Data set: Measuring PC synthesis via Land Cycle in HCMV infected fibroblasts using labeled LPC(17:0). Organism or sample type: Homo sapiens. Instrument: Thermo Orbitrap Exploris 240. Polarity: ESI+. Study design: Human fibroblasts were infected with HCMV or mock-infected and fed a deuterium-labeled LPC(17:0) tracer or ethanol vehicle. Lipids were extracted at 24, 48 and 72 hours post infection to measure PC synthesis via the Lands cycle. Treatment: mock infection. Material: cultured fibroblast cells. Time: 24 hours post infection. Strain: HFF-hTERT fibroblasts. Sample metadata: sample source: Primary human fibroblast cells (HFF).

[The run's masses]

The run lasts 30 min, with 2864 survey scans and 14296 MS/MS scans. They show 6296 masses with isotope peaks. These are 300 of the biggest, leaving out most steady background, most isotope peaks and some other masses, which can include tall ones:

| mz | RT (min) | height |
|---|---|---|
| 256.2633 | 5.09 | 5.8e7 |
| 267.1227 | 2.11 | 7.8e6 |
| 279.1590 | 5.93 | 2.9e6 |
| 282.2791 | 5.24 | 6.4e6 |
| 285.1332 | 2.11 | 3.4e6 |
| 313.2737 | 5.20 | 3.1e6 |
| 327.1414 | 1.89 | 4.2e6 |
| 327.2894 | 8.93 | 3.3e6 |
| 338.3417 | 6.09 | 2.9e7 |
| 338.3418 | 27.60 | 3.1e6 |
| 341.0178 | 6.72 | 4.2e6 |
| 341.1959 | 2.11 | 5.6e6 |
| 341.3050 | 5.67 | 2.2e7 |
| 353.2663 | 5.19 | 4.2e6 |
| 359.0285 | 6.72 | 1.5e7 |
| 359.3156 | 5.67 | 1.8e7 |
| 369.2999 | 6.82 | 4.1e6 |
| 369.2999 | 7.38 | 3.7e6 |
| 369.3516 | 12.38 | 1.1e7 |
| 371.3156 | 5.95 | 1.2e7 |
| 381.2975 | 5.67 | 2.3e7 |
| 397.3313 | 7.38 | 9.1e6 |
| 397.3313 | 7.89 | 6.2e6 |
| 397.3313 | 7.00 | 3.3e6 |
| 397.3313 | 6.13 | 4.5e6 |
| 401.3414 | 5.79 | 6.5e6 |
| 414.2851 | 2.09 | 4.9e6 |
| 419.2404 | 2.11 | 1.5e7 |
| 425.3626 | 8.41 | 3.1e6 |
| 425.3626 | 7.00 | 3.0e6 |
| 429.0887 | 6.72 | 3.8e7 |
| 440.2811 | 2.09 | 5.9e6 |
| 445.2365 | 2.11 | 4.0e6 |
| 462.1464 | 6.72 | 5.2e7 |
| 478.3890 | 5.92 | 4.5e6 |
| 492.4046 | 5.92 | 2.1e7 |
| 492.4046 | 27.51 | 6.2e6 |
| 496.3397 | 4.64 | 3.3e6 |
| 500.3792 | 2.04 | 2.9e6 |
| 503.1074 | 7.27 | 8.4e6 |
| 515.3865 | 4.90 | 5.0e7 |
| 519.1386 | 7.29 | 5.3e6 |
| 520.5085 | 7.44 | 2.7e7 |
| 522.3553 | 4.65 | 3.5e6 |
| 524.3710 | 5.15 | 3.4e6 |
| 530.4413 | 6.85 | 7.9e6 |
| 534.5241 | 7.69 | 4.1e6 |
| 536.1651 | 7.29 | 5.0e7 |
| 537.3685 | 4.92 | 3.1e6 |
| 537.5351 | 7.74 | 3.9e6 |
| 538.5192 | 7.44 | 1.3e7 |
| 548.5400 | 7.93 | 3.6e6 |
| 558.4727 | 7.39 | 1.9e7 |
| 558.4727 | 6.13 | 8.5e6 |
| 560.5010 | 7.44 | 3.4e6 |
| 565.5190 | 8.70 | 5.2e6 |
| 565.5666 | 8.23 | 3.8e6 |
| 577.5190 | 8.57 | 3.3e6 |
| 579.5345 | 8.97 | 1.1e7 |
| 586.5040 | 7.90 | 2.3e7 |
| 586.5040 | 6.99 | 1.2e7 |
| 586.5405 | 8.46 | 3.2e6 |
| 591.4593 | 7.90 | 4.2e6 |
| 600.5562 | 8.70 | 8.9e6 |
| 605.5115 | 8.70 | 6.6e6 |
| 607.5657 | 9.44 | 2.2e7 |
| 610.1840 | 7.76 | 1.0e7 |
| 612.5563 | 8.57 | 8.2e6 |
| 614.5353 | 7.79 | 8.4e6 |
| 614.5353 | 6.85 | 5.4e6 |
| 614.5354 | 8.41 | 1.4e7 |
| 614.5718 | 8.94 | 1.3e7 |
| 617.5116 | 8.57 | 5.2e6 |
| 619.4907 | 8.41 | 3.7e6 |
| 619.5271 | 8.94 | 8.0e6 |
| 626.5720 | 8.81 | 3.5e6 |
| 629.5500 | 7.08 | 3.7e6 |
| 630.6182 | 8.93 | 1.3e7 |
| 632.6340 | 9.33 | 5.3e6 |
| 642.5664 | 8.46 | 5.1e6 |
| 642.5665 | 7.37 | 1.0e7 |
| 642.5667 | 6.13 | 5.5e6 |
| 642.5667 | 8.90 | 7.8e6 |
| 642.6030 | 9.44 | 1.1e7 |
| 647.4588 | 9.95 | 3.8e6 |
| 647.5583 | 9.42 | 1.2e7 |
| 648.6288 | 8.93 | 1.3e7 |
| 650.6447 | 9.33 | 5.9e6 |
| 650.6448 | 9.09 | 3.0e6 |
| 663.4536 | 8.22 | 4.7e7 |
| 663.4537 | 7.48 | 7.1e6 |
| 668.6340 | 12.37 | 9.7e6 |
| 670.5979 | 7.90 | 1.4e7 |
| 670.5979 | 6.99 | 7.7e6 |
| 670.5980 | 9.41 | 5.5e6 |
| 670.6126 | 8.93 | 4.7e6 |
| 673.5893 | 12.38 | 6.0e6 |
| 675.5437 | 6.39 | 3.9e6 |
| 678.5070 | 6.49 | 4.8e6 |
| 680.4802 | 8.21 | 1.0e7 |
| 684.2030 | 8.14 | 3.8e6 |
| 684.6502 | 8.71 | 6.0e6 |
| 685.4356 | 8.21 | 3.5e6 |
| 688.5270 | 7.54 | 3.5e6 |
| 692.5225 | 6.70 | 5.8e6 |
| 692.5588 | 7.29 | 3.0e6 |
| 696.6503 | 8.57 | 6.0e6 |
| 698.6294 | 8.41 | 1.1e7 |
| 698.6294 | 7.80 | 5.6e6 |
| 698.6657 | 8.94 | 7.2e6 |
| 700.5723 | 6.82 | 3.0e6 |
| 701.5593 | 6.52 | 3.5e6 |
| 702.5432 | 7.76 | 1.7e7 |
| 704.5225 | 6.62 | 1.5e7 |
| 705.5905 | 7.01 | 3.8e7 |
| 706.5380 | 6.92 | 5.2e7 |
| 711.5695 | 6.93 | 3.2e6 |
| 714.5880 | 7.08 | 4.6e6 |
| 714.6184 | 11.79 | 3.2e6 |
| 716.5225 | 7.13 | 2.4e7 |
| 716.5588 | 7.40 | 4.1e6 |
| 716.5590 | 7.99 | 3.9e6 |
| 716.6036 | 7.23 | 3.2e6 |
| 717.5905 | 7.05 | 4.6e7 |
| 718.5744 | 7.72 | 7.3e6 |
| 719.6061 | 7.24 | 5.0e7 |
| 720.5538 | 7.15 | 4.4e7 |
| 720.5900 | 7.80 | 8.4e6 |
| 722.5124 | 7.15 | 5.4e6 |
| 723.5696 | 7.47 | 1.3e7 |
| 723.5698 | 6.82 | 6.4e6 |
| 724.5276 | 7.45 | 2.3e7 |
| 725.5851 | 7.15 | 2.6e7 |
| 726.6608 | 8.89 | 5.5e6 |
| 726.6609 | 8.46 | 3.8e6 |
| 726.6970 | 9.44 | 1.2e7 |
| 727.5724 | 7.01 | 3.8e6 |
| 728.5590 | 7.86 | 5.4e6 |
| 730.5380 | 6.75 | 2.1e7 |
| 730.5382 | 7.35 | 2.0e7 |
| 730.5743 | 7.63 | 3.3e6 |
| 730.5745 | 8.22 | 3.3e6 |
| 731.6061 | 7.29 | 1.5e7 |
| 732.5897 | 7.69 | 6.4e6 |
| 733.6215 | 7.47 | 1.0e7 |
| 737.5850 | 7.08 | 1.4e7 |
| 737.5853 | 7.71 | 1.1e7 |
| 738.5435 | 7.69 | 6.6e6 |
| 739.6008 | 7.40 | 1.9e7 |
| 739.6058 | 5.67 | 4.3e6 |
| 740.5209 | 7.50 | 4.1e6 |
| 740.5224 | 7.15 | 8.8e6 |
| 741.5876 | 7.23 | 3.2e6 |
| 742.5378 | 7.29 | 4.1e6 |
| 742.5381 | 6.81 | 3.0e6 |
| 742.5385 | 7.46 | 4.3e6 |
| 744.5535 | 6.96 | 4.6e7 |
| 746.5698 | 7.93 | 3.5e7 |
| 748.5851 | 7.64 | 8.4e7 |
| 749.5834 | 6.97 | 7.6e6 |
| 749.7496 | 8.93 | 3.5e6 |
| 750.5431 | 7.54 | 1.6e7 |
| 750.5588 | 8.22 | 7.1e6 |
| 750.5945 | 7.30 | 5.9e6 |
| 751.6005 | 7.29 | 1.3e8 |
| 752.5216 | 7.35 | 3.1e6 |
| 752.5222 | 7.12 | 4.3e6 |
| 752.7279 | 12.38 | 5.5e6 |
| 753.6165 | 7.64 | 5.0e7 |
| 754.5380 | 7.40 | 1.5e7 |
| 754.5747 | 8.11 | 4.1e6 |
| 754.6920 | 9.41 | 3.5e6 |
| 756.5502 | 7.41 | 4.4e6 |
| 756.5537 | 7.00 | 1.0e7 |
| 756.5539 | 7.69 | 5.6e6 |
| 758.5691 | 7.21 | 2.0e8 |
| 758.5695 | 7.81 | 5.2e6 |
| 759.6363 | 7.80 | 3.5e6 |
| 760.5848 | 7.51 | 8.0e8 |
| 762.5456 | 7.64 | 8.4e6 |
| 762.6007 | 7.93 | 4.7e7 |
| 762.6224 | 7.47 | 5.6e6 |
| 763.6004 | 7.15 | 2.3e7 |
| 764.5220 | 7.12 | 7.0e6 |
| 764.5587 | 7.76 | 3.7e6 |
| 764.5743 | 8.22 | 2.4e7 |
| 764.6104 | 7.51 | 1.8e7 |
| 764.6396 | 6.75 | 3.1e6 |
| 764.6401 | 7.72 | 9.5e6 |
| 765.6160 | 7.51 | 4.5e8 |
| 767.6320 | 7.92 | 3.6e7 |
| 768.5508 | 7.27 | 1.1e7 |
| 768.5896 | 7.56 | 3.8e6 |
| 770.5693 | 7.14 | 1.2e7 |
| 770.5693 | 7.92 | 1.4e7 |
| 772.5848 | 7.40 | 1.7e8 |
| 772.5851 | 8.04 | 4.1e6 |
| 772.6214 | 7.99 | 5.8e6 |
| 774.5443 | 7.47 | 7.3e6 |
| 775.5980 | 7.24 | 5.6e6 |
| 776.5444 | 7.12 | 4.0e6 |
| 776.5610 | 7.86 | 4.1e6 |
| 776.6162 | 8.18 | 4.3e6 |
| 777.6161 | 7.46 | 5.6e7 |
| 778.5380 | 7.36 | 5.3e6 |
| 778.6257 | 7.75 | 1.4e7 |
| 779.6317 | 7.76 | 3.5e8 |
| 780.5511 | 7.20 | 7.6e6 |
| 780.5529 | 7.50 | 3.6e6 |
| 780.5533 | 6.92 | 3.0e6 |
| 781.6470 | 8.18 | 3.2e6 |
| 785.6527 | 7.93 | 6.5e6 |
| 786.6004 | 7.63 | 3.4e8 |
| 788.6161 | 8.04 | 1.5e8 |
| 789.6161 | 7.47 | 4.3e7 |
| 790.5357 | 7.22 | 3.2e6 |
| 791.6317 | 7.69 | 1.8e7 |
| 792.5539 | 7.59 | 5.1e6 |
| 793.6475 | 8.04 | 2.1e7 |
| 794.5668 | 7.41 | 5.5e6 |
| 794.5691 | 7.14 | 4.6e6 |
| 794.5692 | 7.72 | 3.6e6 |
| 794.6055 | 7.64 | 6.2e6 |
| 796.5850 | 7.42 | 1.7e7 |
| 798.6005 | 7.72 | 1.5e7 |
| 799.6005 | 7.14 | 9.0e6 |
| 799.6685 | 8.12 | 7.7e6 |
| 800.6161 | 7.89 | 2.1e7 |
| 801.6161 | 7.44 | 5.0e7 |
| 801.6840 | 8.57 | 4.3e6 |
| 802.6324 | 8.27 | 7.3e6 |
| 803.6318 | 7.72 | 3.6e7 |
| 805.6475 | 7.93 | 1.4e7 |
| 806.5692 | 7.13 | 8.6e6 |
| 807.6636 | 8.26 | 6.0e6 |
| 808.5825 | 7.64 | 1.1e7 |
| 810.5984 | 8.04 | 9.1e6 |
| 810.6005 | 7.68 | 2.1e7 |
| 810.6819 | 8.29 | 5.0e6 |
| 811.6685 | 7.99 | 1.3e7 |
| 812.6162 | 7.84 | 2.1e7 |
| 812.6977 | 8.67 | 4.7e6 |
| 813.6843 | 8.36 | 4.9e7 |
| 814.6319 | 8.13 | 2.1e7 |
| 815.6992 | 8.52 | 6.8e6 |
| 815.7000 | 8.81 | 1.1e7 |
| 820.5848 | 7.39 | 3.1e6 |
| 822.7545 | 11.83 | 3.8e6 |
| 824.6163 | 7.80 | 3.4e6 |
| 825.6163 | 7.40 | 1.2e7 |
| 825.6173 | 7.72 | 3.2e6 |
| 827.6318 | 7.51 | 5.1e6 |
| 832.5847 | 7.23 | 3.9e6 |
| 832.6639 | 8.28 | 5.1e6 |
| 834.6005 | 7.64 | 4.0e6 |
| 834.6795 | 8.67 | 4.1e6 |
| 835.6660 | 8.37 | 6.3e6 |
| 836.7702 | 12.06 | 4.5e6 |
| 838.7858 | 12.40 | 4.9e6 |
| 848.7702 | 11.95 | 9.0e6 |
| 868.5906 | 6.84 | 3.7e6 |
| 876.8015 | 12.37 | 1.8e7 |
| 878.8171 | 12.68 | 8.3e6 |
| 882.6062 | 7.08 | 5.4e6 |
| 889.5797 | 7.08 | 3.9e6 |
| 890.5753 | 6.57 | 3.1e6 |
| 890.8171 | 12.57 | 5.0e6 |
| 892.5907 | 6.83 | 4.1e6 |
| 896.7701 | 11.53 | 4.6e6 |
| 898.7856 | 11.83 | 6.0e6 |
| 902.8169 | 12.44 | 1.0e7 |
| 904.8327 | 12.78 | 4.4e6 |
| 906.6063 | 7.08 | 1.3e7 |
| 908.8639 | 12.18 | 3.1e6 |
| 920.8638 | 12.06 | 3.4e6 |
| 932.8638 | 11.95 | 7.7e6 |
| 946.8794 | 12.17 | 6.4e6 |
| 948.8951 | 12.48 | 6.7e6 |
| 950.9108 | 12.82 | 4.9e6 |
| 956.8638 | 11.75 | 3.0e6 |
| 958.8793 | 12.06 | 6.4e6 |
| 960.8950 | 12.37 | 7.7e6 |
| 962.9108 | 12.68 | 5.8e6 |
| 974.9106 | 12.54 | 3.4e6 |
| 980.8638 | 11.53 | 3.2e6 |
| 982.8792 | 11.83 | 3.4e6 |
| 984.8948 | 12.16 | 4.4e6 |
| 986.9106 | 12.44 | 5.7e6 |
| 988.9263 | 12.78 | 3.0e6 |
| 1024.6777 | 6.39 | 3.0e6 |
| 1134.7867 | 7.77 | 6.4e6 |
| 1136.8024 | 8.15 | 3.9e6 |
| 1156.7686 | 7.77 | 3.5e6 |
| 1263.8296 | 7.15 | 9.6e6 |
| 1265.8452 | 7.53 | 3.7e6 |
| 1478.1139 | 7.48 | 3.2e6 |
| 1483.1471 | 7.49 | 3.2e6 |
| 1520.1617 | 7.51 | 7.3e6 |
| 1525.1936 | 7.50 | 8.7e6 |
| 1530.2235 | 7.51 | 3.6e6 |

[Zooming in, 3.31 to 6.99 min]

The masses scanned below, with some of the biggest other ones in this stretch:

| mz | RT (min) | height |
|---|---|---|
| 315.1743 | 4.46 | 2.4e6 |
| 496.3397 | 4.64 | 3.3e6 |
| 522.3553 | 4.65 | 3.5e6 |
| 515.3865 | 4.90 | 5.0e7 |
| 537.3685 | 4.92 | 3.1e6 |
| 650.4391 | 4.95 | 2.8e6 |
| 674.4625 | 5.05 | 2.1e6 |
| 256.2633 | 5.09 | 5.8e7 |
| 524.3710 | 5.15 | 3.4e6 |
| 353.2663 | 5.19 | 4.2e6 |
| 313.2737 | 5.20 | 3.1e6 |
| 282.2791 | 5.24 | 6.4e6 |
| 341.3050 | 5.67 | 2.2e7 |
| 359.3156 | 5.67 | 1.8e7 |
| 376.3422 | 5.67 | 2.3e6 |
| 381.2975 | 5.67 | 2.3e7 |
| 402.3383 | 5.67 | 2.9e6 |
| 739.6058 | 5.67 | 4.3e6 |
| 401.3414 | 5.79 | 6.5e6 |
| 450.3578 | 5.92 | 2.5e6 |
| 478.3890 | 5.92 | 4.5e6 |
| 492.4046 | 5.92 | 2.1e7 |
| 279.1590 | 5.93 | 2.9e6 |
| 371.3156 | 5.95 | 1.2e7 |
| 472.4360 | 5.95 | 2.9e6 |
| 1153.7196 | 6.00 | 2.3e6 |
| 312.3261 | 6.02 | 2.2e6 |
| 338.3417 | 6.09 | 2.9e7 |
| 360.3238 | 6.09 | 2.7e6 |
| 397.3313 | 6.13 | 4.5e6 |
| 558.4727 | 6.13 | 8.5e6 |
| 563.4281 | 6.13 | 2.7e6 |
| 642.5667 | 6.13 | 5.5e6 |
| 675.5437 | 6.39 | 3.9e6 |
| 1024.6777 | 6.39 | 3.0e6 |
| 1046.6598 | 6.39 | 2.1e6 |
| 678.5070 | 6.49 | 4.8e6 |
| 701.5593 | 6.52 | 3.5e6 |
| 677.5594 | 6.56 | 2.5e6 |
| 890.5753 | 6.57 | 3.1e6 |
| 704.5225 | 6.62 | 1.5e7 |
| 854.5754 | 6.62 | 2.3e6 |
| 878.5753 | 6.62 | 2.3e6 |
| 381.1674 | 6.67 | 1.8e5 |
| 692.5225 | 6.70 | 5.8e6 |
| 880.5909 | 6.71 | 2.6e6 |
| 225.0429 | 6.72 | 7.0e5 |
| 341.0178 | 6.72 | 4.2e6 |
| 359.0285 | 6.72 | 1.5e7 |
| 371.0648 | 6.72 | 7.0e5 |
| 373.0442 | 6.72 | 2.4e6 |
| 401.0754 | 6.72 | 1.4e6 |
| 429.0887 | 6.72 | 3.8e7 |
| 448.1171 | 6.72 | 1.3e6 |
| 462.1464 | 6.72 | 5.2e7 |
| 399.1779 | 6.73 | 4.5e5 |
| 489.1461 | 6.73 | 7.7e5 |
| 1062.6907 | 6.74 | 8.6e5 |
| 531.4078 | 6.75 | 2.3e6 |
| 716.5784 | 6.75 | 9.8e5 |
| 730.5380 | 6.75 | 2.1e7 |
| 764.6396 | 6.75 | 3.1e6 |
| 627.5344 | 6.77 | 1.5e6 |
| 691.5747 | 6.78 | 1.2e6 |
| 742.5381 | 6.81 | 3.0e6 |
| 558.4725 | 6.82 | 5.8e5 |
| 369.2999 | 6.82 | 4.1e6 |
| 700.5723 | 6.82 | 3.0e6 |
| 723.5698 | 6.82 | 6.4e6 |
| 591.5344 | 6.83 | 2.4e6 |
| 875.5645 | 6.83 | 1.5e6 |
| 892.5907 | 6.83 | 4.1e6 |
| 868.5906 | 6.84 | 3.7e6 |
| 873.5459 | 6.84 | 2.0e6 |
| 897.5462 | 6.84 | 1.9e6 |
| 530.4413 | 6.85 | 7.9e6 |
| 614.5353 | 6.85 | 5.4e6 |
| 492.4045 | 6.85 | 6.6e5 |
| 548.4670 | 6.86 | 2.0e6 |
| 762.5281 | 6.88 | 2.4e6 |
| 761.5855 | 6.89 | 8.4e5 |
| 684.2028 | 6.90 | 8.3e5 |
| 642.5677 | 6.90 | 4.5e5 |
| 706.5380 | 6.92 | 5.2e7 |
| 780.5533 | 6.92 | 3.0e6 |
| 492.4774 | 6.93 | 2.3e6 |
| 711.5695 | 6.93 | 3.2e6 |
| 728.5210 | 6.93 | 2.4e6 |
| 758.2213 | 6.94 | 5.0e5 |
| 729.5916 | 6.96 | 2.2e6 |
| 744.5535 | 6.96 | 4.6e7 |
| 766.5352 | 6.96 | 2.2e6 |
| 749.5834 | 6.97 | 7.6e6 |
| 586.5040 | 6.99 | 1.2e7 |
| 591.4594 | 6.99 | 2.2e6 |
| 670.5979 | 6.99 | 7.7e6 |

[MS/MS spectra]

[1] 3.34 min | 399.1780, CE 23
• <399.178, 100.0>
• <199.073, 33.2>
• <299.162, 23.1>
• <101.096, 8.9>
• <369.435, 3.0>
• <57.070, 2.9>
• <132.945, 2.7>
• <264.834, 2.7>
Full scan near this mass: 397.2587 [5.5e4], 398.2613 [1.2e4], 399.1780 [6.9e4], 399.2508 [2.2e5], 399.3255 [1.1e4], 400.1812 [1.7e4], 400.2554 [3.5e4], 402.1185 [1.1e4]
Best ion formula, uncertain: C21H28NaO6+. This scan alone may not settle the call. The spectrum may be mixed.
Peaks:
m/z 399.178 C21H28NaO6+ precursor
m/z 299.162 C17H24NaO3+
m/z 199.073 C11H12NaO2+
m/z 101.096 C6H13O+
m/z 57.070 C4H9+

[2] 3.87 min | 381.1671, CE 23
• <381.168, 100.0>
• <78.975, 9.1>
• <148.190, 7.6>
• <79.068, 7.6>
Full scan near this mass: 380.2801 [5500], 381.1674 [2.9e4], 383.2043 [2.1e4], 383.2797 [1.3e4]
Best ion formula, uncertain: C21H26NaO5+. Another ion of the same compound would help confirm this.

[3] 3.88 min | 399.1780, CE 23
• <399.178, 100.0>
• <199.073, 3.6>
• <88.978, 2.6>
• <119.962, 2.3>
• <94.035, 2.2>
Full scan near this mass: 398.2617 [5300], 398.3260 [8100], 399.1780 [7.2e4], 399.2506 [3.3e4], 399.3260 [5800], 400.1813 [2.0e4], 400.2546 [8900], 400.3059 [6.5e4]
Best ion formula, uncertain: C21H28NaO6+. This scan alone may not settle the call.

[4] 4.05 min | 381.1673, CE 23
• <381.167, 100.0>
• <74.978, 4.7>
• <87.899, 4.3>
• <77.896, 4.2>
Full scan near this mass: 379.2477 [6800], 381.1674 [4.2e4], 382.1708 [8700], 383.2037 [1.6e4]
Best ion formula, uncertain: C21H26NaO5+. Another ion of the same compound would help confirm this.

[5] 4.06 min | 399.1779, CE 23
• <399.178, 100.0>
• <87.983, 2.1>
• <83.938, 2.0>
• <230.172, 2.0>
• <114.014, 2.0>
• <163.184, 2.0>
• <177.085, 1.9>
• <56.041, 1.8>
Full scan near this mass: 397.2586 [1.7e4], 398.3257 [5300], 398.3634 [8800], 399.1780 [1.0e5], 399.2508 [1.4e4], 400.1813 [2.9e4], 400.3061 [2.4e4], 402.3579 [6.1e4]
Best ion formula, uncertain: C21H28NaO6+. This scan alone may not settle the call.

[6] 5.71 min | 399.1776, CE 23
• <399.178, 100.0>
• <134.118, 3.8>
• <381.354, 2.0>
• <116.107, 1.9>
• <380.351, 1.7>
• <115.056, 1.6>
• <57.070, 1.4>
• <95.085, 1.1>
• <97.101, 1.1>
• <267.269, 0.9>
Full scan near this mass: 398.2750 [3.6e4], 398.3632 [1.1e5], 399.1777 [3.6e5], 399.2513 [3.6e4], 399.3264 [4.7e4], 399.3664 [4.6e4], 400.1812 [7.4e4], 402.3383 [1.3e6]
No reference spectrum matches. No formula scored well.

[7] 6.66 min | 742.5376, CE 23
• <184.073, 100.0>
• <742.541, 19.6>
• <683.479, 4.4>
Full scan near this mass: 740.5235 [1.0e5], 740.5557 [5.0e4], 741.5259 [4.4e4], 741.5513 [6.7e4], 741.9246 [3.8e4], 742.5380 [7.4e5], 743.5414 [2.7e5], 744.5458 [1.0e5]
Best ion formula, uncertain: C41H77NO8P+. Likely class: Glycerophospholipids.
Peaks:
m/z 742.541 C41H77NO8P+ precursor
m/z 184.073 C5H15NO4P+

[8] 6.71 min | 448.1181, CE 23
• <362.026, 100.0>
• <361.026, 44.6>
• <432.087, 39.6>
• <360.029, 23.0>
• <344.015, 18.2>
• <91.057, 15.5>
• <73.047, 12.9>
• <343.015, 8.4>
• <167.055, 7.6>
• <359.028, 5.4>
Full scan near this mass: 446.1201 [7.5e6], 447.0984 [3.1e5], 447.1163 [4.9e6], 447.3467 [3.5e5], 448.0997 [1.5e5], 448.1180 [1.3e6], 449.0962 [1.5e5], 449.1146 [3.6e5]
Likely metal adduct ion.

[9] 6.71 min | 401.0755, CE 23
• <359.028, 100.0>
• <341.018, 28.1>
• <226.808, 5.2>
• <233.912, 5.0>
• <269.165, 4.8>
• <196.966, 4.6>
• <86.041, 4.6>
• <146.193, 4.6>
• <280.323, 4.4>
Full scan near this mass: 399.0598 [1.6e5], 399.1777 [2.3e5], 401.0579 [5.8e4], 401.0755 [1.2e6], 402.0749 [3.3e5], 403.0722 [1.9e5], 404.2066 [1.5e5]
Likely siloxane background ion. This scan alone may not settle the call.

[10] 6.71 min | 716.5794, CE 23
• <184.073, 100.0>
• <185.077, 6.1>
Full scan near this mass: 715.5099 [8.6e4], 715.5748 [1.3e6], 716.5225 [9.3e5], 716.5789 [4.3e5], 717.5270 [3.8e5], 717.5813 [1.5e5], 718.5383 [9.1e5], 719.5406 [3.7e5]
Probably SM 35:2;O2, C40H79N2O6P, as [M+H]+. What was isolated is the M+1 isotope of that ion. The spectrum may be mixed.

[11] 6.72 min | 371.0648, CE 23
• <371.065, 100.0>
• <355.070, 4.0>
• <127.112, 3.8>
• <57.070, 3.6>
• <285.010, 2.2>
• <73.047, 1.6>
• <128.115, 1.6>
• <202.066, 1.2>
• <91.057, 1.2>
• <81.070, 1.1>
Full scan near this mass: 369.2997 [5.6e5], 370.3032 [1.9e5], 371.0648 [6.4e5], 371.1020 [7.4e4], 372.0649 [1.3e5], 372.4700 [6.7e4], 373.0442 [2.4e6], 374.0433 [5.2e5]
Probably not a sample metabolite as such: aluminium adduct ion, AlC17H16N2O4S+.

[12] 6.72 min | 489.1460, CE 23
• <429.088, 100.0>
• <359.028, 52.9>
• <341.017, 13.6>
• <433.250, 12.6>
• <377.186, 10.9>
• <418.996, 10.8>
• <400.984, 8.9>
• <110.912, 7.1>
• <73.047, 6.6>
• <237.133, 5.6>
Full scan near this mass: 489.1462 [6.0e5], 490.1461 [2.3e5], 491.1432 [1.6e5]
Likely siloxane background ion.

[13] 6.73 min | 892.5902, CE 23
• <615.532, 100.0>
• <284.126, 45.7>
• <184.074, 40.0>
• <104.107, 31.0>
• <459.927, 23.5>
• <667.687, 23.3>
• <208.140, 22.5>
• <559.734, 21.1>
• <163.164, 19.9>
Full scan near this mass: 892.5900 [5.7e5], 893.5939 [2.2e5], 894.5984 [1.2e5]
Best ion formula, uncertain: C46H87NO13P+. Another ion of the same compound would help confirm this.

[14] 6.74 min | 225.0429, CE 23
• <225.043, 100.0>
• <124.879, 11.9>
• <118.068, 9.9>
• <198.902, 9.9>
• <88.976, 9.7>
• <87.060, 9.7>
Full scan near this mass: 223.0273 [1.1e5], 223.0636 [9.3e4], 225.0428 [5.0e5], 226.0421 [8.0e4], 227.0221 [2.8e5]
Likely inorganic or metal-containing ion.

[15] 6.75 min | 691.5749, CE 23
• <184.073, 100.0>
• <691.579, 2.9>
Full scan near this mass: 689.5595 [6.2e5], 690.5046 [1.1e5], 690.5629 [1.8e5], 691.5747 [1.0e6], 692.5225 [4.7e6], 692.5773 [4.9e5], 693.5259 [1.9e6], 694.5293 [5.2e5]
Likely formula C38H79N2O6P ([M+H]+, ion C38H80N2O6P+). Likely class: Sphingolipids. This scan alone may not settle the call.
Peaks:
m/z 691.579 C38H80N2O6P+ precursor
m/z 184.073 C5H15NO4P+

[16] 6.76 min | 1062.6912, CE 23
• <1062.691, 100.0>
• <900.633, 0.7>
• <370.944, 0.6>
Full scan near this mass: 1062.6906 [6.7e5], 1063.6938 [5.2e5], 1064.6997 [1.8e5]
The ion is C53H101NNaO18+. Another ion of the same compound would help confirm this.

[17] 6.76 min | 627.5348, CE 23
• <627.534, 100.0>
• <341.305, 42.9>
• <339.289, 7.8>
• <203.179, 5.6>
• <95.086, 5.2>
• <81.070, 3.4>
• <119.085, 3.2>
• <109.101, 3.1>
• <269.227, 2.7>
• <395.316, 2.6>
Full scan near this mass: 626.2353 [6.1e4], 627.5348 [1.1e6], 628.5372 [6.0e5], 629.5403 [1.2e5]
Best ion formula, uncertain: C41H71O4+. Likely class: Glycerolipids.
Peaks:
m/z 627.534 C41H71O4+ precursor
m/z 395.316 C24H43O4+
m/z 341.305 C21H41O3+
m/z 339.289 C21H39O3+
m/z 269.227 C20H29+
m/z 203.179 C15H23+
m/z 119.085 C9H11+
m/z 109.101 C8H13+
m/z 95.086 C7H11+
m/z 81.070 C6H9+

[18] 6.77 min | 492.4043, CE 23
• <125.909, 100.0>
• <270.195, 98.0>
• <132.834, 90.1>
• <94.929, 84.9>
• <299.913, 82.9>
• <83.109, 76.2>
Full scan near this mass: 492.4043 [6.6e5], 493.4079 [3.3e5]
Best ion formula, uncertain: C30H54NO4+. This scan alone may not settle the call. Some main peaks are unassigned, so the spectrum may be mixed.

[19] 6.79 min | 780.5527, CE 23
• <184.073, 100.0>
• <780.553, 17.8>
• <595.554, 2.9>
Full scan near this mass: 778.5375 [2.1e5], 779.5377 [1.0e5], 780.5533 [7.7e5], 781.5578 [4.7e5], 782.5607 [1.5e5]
Likely formula C44H78NO8P ([M+H]+, ion C44H79NO8P+). Likely class: Glycerophospholipids.
Peaks:
m/z 780.553 C44H79NO8P+ precursor
m/z 184.073 C5H15NO4P+

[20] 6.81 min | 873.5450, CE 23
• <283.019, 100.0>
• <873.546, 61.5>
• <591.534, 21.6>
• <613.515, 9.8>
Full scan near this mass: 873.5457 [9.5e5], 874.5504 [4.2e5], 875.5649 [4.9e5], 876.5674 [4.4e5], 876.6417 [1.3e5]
Likely formula C44H83O13P ([M+Na]+, ion C44H83NaO13P+). Likely class: Glycerophospholipids.
Peaks:
m/z 873.546 C44H83NaO13P+ precursor
m/z 613.515 C38H70NaO4+
m/z 591.534 C38H71O4+
m/z 283.019 C6H13NaO9P+

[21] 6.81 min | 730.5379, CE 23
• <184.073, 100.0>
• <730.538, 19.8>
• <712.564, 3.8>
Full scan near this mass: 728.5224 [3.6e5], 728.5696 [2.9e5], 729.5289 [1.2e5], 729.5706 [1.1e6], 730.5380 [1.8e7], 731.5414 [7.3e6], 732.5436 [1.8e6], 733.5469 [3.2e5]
Likely formula C40H76NO8P ([M+H]+, ion C40H77NO8P+). Likely class: Glycerophospholipids.
Peaks:
m/z 730.538 C40H77NO8P+ precursor
m/z 184.073 C5H15NO4P+

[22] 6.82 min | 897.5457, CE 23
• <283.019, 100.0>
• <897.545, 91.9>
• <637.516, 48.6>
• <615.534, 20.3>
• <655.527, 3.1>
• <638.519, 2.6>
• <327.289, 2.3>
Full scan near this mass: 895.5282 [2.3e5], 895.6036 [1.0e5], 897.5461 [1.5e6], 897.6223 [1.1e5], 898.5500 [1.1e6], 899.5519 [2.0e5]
Likely formula C46H83O13P ([M+Na]+, ion C46H83NaO13P+). Likely class: Glycerophospholipids.
Peaks:
m/z 897.545 C46H83NaO13P+ precursor
m/z 615.534 C40H71O4+
m/z 283.019 C6H13NaO9P+

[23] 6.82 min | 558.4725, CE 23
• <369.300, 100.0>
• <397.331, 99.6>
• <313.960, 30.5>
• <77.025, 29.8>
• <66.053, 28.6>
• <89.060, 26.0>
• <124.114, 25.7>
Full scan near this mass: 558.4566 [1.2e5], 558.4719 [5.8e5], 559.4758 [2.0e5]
Best ion formula, uncertain: C32H64NO6+.
Peaks:
m/z 397.331 C24H45O4+
m/z 369.300 C22H41O4+

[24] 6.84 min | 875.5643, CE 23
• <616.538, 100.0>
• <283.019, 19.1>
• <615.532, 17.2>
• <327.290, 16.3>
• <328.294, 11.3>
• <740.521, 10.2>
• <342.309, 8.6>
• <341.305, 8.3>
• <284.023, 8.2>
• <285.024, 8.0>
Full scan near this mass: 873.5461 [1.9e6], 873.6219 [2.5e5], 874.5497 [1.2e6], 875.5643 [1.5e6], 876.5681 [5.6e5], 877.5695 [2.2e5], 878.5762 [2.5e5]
Elutes with scan 22, and the two masses fit one molecule, C46H83O13P, as [M+Na]+ there and [M+H]+ here. That would make the ion C46H84O13P+.

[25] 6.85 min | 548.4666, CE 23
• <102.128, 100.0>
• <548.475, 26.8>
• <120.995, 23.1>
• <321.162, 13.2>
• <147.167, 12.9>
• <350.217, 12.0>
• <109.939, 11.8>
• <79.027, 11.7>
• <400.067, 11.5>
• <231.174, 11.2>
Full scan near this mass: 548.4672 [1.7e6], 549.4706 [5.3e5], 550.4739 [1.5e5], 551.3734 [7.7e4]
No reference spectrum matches. Ranked ion formulas (unconfirmed): C34H62NO4+ 0.31.

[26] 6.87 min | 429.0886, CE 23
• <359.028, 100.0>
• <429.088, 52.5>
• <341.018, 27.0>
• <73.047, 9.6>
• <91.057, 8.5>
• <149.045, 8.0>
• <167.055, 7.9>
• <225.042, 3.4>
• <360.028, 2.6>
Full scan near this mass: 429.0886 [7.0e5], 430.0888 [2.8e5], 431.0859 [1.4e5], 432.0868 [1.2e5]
Likely siloxane background ion.

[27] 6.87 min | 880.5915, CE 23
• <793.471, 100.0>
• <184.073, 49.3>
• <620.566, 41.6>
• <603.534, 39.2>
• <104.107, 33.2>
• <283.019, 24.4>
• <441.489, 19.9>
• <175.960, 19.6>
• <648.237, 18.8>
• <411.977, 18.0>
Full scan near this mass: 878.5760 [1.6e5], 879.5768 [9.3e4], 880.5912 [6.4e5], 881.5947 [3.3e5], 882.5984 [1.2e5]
Best ion formula, uncertain: C45H87NO13P+. This scan alone may not settle the call.

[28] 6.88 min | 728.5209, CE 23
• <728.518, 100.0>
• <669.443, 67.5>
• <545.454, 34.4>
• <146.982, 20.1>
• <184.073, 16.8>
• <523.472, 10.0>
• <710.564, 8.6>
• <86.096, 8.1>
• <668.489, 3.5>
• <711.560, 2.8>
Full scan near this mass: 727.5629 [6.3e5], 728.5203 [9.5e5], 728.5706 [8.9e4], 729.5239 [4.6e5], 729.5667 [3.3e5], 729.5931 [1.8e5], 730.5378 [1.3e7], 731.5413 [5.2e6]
Best ion formula, uncertain: C38H76NNaO8P+. Likely class: Glycerophospholipids. This scan alone may not settle the call.
Peaks:
m/z 728.518 C38H76NNaO8P+ precursor
m/z 545.454 C33H62NaO4+
m/z 523.472 C33H63O4+
m/z 146.982 C2H5NaO4P+
m/z 86.096 C5H12N+

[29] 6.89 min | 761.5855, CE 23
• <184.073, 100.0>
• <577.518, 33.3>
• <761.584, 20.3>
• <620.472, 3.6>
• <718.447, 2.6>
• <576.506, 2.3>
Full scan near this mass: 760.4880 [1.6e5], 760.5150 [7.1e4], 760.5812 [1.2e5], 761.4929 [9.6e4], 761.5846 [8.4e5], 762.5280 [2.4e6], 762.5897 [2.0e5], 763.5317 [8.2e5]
Probably PC 34:1, C42H82NO8P, as [M+H]+. What was isolated is the M+1 isotope of that ion.

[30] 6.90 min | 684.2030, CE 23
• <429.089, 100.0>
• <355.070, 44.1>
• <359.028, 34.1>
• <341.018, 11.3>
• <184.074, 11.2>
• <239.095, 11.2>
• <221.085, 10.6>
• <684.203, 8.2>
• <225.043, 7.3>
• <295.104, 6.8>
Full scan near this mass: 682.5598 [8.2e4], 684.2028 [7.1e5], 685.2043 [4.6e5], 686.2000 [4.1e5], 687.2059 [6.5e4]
Likely siloxane background ion.

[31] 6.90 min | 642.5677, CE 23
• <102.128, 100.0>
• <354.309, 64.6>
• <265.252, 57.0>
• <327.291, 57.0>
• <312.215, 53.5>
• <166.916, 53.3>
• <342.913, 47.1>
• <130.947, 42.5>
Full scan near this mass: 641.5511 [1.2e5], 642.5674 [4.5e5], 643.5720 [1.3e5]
Best ion formula, uncertain: C38H76NO6+. This scan alone may not settle the call.

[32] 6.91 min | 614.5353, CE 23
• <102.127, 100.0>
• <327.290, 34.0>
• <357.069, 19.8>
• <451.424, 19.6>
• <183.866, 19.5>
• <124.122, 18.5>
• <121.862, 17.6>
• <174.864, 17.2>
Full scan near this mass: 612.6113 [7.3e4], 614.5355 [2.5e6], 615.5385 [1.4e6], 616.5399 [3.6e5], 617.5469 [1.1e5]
Best ion formula, uncertain: C36H72NO6+. This scan alone may not settle the call.
Peaks:
m/z 327.290 C20H39O3+

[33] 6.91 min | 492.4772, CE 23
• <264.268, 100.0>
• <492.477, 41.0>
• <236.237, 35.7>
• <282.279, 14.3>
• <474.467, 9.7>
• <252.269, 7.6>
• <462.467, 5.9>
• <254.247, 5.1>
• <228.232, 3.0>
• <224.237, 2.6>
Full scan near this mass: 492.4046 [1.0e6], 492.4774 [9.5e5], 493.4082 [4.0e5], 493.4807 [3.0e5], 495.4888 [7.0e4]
Tentatively the lipid Cer 32:1;O2 (C32H63NO3, [M+H-H2O]+). The spectrum may be mixed.
Peaks:
m/z 492.477 C32H62NO2+ precursor
m/z 474.467 C32H60NO+ (loss of H2O)
m/z 462.467 C31H60NO+ (loss of CH2O)
m/z 282.279 C18H36NO+
m/z 264.268 C18H34N+
m/z 254.247 C16H32NO+
m/z 252.269 C17H34N+
m/z 236.237 C16H30N+

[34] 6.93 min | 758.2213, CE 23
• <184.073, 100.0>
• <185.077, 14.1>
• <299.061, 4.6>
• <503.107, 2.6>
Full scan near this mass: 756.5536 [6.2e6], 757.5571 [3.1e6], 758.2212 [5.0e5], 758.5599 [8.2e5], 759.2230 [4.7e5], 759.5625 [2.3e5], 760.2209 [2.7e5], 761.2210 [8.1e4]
Likely siloxane background ion. This scan alone may not settle the call. The spectrum may be mixed.

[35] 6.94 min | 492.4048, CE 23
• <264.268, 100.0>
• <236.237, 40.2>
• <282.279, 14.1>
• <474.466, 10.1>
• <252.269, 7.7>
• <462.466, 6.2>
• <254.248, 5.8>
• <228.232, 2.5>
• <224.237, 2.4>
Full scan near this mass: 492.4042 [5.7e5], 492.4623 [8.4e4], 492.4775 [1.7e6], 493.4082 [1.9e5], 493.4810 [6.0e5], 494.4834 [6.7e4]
Best ion formula, uncertain: C30H54NO4+. The spectrum may be mixed.
Peaks:
m/z 282.279 C18H36NO+
m/z 264.268 C18H34N+
m/z 254.248 C16H32NO+
m/z 252.269 C17H34N+
m/z 236.237 C16H30N+

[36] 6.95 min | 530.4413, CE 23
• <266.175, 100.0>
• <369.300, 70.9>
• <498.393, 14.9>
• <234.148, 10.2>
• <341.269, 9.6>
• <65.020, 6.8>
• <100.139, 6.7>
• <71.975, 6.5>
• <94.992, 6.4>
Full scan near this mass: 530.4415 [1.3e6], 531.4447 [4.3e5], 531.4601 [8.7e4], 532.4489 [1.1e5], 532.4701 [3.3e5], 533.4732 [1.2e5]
Best ion formula, uncertain: C30H60NO6+.
Peaks:
m/z 369.300 C22H41O4+
m/z 341.269 C20H37O4+
m/z 266.175 C15H24NO3+
m/z 234.148 C14H20NO2+

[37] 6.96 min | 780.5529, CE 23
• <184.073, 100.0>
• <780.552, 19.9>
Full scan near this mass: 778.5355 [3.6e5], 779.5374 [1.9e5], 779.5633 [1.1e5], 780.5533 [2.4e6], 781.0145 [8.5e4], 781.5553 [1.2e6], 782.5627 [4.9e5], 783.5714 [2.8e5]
Likely formula C44H78NO8P ([M+H]+, ion C44H79NO8P+). Likely class: Glycerophospholipids.
Peaks:
m/z 780.552 C44H79NO8P+ precursor
m/z 184.073 C5H15NO4P+

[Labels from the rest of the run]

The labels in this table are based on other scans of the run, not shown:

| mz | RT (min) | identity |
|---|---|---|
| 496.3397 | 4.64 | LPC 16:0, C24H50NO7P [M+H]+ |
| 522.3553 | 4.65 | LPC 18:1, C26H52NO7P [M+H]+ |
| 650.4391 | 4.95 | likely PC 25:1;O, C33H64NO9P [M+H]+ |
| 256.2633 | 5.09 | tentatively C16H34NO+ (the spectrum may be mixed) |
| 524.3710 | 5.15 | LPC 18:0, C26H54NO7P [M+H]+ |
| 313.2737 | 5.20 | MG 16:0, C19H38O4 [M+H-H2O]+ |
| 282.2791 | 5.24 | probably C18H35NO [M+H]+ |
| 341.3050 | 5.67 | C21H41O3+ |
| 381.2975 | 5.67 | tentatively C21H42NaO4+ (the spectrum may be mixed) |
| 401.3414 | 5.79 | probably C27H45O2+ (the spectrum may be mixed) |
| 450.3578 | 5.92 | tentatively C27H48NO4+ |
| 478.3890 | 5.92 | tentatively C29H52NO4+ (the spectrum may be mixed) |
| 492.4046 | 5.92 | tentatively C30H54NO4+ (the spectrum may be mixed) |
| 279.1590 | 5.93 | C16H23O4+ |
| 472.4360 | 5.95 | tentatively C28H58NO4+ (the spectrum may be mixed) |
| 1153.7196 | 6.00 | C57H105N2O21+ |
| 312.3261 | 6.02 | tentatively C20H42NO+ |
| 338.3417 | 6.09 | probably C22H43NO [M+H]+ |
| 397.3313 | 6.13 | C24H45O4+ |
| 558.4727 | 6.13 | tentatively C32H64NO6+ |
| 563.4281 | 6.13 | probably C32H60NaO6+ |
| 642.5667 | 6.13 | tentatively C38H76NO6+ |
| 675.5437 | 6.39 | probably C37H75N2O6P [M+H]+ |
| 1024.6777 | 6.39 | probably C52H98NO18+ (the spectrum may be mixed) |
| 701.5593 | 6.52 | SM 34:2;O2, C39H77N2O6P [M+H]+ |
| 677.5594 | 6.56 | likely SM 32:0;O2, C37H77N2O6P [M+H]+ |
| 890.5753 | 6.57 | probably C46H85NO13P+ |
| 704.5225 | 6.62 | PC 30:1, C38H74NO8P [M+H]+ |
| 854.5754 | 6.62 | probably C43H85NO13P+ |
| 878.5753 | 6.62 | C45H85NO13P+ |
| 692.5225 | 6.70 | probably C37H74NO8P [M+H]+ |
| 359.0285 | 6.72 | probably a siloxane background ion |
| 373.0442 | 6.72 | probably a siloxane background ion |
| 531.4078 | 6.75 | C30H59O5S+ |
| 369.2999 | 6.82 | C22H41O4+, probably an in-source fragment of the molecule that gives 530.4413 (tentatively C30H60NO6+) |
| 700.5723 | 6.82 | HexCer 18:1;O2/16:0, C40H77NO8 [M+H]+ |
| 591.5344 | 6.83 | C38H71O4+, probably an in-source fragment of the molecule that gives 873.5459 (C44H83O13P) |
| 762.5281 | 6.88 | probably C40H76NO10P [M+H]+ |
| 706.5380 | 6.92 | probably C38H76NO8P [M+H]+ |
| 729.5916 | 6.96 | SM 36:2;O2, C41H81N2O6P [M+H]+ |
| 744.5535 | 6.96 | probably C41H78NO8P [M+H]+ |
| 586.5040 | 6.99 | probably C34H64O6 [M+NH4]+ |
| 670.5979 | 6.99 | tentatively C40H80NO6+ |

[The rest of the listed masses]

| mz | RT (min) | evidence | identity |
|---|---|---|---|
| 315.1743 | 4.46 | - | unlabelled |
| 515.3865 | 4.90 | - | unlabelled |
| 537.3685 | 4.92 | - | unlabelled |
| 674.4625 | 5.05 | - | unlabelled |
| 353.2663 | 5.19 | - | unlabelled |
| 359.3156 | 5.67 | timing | probably [M+H]+ of the molecule that gives 381.2975 (tentatively C21H42O4) |
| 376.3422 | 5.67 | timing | probably [M+NH4]+ of the molecule that gives 381.2975 (tentatively C21H42O4) |
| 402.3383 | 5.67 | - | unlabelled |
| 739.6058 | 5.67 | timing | probably [2M+Na]+ of the molecule that gives 381.2975 (tentatively C21H42O4) |
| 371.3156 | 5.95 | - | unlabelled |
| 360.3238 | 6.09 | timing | probably [M+Na]+ of the molecule that gives 338.3417 (C22H43NO) |
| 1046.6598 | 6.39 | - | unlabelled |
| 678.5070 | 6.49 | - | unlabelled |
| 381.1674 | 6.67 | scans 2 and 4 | tentatively C21H26NaO5+ |
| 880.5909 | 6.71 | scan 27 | tentatively C45H87NO13P+ |
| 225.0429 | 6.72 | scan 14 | probably an inorganic or metal-containing ion |
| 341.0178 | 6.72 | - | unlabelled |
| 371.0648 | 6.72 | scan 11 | probably an aluminium adduct ion |
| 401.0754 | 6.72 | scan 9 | probably a siloxane background ion |
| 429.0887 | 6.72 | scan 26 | probably a siloxane background ion |
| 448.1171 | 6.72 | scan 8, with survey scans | probably an isotope peak of 445.1199 |
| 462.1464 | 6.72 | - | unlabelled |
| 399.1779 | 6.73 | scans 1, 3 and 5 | tentatively C21H28NaO6+ (the spectrum may be mixed) |
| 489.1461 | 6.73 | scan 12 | probably a siloxane background ion |
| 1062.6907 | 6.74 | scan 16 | probably C53H101NNaO18+ |
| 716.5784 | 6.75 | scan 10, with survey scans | probably an isotope peak of 715.5746 |
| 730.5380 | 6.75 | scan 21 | probably C40H76NO8P [M+H]+ |
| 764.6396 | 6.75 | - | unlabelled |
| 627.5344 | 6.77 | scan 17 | tentatively C41H71O4+ |
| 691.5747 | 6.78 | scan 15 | probably C38H79N2O6P [M+H]+ |
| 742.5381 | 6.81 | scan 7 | tentatively C41H77NO8P+ |
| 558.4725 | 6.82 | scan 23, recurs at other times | tentatively C32H64NO6+ (perhaps background, or a peak's tail) |
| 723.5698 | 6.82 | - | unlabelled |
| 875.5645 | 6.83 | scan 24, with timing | probably [M+H]+ of the molecule that gives 897.5462 (C46H83O13P) |
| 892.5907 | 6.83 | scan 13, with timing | probably [M+NH4]+ of the molecule that gives 897.5462 (C46H83O13P) |
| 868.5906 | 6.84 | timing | probably [M+NH4]+ of the molecule that gives 873.5459 (C44H83O13P) |
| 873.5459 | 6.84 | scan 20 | probably C44H83O13P [M+Na]+ |
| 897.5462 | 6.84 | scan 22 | probably C46H83O13P [M+Na]+ |
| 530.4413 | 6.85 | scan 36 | tentatively C30H60NO6+ |
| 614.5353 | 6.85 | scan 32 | tentatively C36H72NO6+ |
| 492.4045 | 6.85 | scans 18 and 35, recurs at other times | tentatively C30H54NO4+ (the spectrum may be mixed) (perhaps background, or a peak's tail) |
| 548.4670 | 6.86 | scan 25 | unlabelled |
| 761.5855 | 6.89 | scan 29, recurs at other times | perhaps an isotope peak of C42H83NO8P+ (perhaps background, or a peak's tail) |
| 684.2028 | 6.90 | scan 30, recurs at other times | probably a siloxane background ion (perhaps background, or a peak's tail) |
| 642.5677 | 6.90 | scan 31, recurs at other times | tentatively C38H76NO6+ (perhaps background, or a peak's tail) |
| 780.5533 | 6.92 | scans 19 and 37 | probably C44H78NO8P [M+H]+ |
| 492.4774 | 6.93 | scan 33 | tentatively Cer 32:1;O2, C32H63NO3 [M+H-H2O]+ (the spectrum may be mixed) |
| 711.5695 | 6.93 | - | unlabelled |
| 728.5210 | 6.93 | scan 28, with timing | probably [M+Na]+ of the molecule that gives 706.5380 (C38H76NO8P) |
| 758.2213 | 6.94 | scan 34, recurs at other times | probably a siloxane background ion (perhaps background, or a peak's tail) |
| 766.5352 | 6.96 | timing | probably [M+Na]+ of the molecule that gives 744.5535 (C41H78NO8P) |
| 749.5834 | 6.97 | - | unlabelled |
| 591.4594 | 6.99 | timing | probably [M+Na]+ of the molecule that gives 586.5040 (C34H64O6) |

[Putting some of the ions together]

- At 5.67 min, 4 masses probably come from one molecule, C21H42O4: 381.2975 [M+Na]+, 359.3156 [M+H]+, 376.3422 [M+NH4]+ and 739.6058 [2M+Na]+.
- At 6.09 min, 2 masses probably come from one molecule, C22H43NO: 338.3417 [M+H]+ and 360.3238 [M+Na]+.
- At 6.84 min, 3 masses probably come from one molecule, C44H83O13P: 873.5459 [M+Na]+, 868.5906 [M+NH4]+ and 591.5344 fragment.
- At 6.84 min, 3 masses probably come from one molecule, C46H83O13P: 897.5462 [M+Na]+, 875.5645 [M+H]+ and 892.5907 [M+NH4]+.
- At 6.92 min, 2 masses probably come from one molecule, C38H76NO8P: 706.5380 [M+H]+ and 728.5210 [M+Na]+.
- At 6.96 min, 2 masses probably come from one molecule, C41H78NO8P: 744.5535 [M+H]+ and 766.5352 [M+Na]+.
- At 6.99 min, 2 masses probably come from one molecule, C34H64O6: 586.5040 [M+NH4]+ and 591.4594 [M+Na]+.